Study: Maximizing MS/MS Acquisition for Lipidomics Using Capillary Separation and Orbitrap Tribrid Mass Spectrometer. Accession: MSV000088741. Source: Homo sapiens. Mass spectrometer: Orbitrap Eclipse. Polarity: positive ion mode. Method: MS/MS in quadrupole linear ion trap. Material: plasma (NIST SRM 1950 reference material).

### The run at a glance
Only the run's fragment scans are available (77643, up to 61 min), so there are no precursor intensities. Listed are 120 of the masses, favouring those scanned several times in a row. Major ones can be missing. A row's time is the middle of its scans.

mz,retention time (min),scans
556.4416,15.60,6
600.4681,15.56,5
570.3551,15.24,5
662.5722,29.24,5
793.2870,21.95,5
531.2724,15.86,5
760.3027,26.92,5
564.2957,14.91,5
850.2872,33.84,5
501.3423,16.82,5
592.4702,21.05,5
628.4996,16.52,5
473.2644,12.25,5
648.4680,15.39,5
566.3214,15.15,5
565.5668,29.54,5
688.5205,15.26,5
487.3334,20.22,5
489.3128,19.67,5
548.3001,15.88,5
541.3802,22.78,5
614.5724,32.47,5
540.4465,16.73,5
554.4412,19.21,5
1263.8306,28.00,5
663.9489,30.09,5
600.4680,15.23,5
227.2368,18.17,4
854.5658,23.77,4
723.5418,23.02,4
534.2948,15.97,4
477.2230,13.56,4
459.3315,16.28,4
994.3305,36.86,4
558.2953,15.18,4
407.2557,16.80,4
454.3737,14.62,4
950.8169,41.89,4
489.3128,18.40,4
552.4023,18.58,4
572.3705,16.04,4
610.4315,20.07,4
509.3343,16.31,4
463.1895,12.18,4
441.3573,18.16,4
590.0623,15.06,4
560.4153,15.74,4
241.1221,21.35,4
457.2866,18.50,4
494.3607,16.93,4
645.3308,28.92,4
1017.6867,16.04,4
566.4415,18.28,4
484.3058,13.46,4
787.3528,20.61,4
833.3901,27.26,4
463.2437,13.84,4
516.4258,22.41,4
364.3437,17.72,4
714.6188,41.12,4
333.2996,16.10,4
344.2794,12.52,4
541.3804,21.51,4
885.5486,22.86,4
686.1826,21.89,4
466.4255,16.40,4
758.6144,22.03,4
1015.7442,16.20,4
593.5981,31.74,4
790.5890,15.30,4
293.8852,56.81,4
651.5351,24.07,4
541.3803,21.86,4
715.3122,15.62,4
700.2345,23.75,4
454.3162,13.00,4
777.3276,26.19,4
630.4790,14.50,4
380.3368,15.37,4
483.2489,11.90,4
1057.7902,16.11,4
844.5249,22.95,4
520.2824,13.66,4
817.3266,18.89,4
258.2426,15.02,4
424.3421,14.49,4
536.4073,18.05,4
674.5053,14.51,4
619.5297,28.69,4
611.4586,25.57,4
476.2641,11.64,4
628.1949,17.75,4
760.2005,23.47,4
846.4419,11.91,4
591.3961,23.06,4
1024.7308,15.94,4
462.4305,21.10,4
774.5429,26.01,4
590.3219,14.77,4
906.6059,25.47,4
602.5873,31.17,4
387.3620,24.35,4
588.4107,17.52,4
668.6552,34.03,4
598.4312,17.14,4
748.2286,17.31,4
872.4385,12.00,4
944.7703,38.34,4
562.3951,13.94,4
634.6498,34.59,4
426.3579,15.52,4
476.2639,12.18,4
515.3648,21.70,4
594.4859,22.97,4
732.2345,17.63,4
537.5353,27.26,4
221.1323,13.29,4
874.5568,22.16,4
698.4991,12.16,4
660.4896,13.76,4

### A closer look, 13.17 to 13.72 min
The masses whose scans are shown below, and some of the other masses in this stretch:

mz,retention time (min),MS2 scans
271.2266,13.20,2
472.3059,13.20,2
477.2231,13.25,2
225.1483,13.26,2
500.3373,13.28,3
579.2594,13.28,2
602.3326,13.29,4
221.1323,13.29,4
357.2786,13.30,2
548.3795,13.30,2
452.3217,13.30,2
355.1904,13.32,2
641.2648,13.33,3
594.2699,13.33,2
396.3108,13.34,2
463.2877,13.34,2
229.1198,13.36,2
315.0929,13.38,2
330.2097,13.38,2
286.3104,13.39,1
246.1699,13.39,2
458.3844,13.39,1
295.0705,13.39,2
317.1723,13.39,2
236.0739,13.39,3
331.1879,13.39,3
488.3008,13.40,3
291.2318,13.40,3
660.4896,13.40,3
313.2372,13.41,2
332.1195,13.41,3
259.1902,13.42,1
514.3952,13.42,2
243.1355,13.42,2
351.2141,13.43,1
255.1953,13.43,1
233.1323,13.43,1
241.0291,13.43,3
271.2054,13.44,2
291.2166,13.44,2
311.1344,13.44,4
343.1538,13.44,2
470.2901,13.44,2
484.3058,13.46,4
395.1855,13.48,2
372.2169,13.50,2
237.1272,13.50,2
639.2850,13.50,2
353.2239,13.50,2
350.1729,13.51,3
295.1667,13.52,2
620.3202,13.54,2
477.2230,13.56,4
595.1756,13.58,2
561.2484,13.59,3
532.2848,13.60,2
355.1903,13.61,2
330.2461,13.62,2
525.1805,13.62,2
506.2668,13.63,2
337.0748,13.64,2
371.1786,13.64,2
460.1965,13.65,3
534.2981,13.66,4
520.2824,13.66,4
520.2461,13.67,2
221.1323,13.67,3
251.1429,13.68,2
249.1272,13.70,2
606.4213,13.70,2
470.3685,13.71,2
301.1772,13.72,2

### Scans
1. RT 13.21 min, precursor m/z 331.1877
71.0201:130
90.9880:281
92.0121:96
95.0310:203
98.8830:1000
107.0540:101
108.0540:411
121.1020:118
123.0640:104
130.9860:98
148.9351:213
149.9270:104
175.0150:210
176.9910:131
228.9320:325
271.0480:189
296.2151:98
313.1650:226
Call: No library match. No confident formula.

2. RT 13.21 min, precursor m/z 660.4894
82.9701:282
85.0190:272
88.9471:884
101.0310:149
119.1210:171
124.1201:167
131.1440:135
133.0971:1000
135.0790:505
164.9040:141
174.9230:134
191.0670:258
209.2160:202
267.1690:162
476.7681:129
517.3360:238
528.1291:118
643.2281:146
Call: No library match. No confident formula.

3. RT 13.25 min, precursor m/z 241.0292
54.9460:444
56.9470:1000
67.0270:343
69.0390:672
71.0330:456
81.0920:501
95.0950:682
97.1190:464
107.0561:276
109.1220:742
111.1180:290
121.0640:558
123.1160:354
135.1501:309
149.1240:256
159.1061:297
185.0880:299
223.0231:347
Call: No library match. No confident formula.

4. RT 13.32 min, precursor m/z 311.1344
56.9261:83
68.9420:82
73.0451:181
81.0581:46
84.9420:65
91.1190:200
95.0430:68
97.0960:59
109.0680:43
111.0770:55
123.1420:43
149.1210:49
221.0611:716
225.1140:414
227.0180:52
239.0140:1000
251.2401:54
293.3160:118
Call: Likely siloxane background ion. A better scan would help confirm this.

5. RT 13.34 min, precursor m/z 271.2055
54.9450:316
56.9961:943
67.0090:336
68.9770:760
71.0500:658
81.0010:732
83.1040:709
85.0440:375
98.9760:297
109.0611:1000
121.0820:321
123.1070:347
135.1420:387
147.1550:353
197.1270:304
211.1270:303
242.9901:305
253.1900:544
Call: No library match. No confident formula.

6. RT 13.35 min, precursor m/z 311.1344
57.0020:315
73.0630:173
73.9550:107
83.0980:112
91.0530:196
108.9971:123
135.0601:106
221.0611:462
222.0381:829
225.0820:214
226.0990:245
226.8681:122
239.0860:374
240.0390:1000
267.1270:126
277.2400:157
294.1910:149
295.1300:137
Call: Likely siloxane background ion. A better scan would help confirm this.

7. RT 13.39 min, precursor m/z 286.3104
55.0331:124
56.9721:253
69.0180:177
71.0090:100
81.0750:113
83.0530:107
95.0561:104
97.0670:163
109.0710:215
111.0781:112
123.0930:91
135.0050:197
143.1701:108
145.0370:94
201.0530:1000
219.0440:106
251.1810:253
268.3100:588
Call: Tentative composition C18H40NO+. Much of the strong signal is not assigned to this ion.

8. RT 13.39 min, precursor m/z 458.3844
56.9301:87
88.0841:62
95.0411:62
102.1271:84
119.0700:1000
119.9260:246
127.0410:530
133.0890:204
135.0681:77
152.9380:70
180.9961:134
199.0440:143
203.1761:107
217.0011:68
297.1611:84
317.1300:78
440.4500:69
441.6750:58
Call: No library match. No confident formula.

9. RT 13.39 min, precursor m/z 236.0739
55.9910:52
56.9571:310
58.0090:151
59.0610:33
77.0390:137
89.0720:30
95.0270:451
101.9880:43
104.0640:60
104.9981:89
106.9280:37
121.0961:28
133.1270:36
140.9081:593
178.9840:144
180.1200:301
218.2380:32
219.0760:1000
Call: Ion formula C12H14NO2S+; adduct and structure open. A better scan would help confirm this. Much of the strong signal is not assigned to this ion.

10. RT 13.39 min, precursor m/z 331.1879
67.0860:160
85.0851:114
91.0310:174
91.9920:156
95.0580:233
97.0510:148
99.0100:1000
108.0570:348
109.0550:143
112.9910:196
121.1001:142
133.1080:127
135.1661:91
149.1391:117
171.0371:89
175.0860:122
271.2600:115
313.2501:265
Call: Tentative composition C18H28NaO4+. A better scan would help confirm this.

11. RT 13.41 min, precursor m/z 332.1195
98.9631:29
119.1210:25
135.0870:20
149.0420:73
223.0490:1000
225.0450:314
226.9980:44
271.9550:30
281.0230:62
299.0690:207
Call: Likely siloxane background ion. A better scan would help confirm this.

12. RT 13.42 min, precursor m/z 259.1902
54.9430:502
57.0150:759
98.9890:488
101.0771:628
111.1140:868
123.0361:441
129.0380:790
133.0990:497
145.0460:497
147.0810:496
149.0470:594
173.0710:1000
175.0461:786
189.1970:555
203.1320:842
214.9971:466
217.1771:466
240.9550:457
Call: Tentative composition C14H27O4+. Much of the strong signal is not assigned to this ion.

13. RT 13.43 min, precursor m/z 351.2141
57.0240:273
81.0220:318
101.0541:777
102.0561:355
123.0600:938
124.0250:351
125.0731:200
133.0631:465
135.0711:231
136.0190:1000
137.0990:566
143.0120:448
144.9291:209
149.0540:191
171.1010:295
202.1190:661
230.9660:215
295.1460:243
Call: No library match. No confident formula.

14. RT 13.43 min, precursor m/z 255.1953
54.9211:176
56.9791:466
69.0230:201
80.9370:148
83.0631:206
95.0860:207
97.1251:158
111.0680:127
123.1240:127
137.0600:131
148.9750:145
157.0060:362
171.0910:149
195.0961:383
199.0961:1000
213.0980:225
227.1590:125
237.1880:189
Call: Tentative composition C15H27O3+. Much of the strong signal is not assigned to this ion.

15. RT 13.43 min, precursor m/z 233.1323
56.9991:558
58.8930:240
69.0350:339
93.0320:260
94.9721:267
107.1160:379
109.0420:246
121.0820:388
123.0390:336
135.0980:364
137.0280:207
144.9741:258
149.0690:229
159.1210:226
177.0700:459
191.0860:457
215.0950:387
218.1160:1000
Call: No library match. No confident formula. Neutral losses: C3H6 to 191.0860, C4H8 to 177.0700.

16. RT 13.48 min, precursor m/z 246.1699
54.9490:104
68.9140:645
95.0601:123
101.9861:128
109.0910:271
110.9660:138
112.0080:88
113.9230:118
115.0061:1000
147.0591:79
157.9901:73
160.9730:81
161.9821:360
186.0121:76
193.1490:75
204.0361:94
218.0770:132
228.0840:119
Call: Tentative composition C12H24NO4+. Much of the strong signal is not assigned to this ion.

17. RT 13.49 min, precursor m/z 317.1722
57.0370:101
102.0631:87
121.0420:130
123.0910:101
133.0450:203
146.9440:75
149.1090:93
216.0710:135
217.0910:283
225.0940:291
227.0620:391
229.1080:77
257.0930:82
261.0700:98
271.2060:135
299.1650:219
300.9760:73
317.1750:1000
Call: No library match. No confident formula.

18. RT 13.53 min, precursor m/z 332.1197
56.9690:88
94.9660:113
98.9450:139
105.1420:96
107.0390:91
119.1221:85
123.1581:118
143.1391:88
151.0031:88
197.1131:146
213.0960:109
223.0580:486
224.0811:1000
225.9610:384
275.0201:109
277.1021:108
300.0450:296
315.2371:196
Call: Likely siloxane background ion. A better scan would help confirm this.

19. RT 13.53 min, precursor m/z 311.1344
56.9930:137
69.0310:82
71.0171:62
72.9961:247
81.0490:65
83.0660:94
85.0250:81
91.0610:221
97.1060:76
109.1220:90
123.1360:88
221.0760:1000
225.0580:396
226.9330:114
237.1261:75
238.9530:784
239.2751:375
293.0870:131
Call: Likely siloxane background ion. A better scan would help confirm this.

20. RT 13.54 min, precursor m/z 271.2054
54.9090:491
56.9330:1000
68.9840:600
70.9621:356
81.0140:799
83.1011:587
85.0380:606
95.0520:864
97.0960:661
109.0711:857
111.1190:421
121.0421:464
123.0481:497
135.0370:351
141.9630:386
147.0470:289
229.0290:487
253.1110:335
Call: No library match. No confident formula.

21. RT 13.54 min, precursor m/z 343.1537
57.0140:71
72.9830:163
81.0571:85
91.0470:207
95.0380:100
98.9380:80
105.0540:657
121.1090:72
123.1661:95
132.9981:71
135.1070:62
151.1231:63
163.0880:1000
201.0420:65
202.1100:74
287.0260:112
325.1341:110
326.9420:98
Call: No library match. No confident formula.

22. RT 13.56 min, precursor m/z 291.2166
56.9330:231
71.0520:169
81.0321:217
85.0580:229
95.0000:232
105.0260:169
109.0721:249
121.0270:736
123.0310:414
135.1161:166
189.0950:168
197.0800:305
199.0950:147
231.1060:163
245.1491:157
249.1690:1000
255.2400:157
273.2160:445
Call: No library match. No confident formula. Neutral losses: HCl to 255.2400, C3H6 to 249.1690.

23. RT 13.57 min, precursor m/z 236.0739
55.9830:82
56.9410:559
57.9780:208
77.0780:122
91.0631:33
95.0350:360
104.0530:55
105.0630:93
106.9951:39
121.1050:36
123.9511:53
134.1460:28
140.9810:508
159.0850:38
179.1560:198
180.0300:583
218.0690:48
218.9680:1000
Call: Ion formula C12H14NO2S+; adduct and structure open. A better scan would help confirm this. Much of the strong signal is not assigned to this ion.

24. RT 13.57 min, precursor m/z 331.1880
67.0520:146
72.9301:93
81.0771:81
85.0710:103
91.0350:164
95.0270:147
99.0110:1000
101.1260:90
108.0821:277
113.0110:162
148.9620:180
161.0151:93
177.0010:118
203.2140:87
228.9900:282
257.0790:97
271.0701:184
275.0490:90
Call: Tentative composition C18H28NaO4+. A better scan would help confirm this. Much of the strong signal is not assigned to this ion.

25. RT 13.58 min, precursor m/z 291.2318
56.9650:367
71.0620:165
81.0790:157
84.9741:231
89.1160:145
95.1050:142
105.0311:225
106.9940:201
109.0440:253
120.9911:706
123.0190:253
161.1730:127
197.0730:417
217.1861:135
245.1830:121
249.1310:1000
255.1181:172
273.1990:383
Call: Tentative composition C19H31O2+. Much of the strong signal is not assigned to this ion.

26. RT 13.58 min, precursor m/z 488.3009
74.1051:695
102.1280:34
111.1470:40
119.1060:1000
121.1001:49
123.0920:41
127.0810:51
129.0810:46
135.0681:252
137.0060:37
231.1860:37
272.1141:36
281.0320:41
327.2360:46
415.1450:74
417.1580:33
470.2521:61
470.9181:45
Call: Tentative composition C28H42NO6+.
Annotated peaks:
  119.1060 = C6H15O2+
  121.1001 = C9H13+
  135.0681 = C8H9NO+•

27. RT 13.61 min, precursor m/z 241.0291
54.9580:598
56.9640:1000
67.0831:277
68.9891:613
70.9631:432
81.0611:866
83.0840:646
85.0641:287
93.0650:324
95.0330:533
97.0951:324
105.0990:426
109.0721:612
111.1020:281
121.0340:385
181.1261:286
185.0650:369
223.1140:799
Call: Tentative composition C12H10NaO2S+. This ion alone may not settle the call. Much of the strong signal is not assigned to this ion.

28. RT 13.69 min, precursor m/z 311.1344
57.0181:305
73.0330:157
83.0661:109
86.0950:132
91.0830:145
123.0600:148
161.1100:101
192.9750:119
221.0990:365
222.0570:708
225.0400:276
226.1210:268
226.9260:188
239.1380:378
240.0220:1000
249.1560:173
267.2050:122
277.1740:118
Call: Likely siloxane background ion. A better scan would help confirm this.

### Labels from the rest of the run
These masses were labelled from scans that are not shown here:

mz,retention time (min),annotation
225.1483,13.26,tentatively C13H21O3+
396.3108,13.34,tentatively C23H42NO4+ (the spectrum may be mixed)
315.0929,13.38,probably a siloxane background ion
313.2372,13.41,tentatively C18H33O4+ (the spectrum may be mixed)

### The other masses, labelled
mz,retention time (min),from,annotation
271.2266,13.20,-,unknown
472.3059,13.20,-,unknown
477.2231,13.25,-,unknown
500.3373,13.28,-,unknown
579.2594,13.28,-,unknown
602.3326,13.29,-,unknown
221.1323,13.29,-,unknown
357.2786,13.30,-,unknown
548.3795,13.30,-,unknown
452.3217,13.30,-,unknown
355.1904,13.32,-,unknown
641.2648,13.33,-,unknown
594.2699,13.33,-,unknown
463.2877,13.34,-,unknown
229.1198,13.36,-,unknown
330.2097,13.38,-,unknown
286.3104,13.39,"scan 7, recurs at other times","tentatively C18H40NO+ (the spectrum may be mixed) (perhaps background, or a peak's tail)"
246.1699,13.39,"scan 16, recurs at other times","tentatively C12H24NO4+ (the spectrum may be mixed) (perhaps background, or a peak's tail)"
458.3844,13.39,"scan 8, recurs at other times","unknown (perhaps background, or a peak's tail)"
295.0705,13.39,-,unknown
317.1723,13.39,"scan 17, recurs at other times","unknown (perhaps background, or a peak's tail)"
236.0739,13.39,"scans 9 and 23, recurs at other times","probably C12H14NO2S+ (the spectrum may be mixed) (perhaps background, or a peak's tail)"
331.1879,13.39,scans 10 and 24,tentatively C18H28NaO4+
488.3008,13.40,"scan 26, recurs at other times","tentatively C28H42NO6+ (perhaps background, or a peak's tail)"
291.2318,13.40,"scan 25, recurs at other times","tentatively C19H31O2+ (the spectrum may be mixed) (perhaps background, or a peak's tail)"
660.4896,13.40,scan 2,unknown
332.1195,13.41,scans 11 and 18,probably a siloxane background ion
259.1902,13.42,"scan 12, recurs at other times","tentatively C14H27O4+ (the spectrum may be mixed) (perhaps background, or a peak's tail)"
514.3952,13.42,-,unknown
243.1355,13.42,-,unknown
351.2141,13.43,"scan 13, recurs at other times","unknown (perhaps background, or a peak's tail)"
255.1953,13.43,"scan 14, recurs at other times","tentatively C15H27O3+ (the spectrum may be mixed) (perhaps background, or a peak's tail)"
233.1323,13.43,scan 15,unknown
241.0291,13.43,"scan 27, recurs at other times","tentatively C12H10NaO2S+ (the spectrum may be mixed) (perhaps background, or a peak's tail)"
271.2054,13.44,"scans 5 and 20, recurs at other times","unknown (perhaps background, or a peak's tail)"
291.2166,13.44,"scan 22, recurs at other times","unknown (perhaps background, or a peak's tail)"
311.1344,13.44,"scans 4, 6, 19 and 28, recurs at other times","probably a siloxane background ion (perhaps background, or a peak's tail)"
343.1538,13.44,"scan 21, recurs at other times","unknown (perhaps background, or a peak's tail)"
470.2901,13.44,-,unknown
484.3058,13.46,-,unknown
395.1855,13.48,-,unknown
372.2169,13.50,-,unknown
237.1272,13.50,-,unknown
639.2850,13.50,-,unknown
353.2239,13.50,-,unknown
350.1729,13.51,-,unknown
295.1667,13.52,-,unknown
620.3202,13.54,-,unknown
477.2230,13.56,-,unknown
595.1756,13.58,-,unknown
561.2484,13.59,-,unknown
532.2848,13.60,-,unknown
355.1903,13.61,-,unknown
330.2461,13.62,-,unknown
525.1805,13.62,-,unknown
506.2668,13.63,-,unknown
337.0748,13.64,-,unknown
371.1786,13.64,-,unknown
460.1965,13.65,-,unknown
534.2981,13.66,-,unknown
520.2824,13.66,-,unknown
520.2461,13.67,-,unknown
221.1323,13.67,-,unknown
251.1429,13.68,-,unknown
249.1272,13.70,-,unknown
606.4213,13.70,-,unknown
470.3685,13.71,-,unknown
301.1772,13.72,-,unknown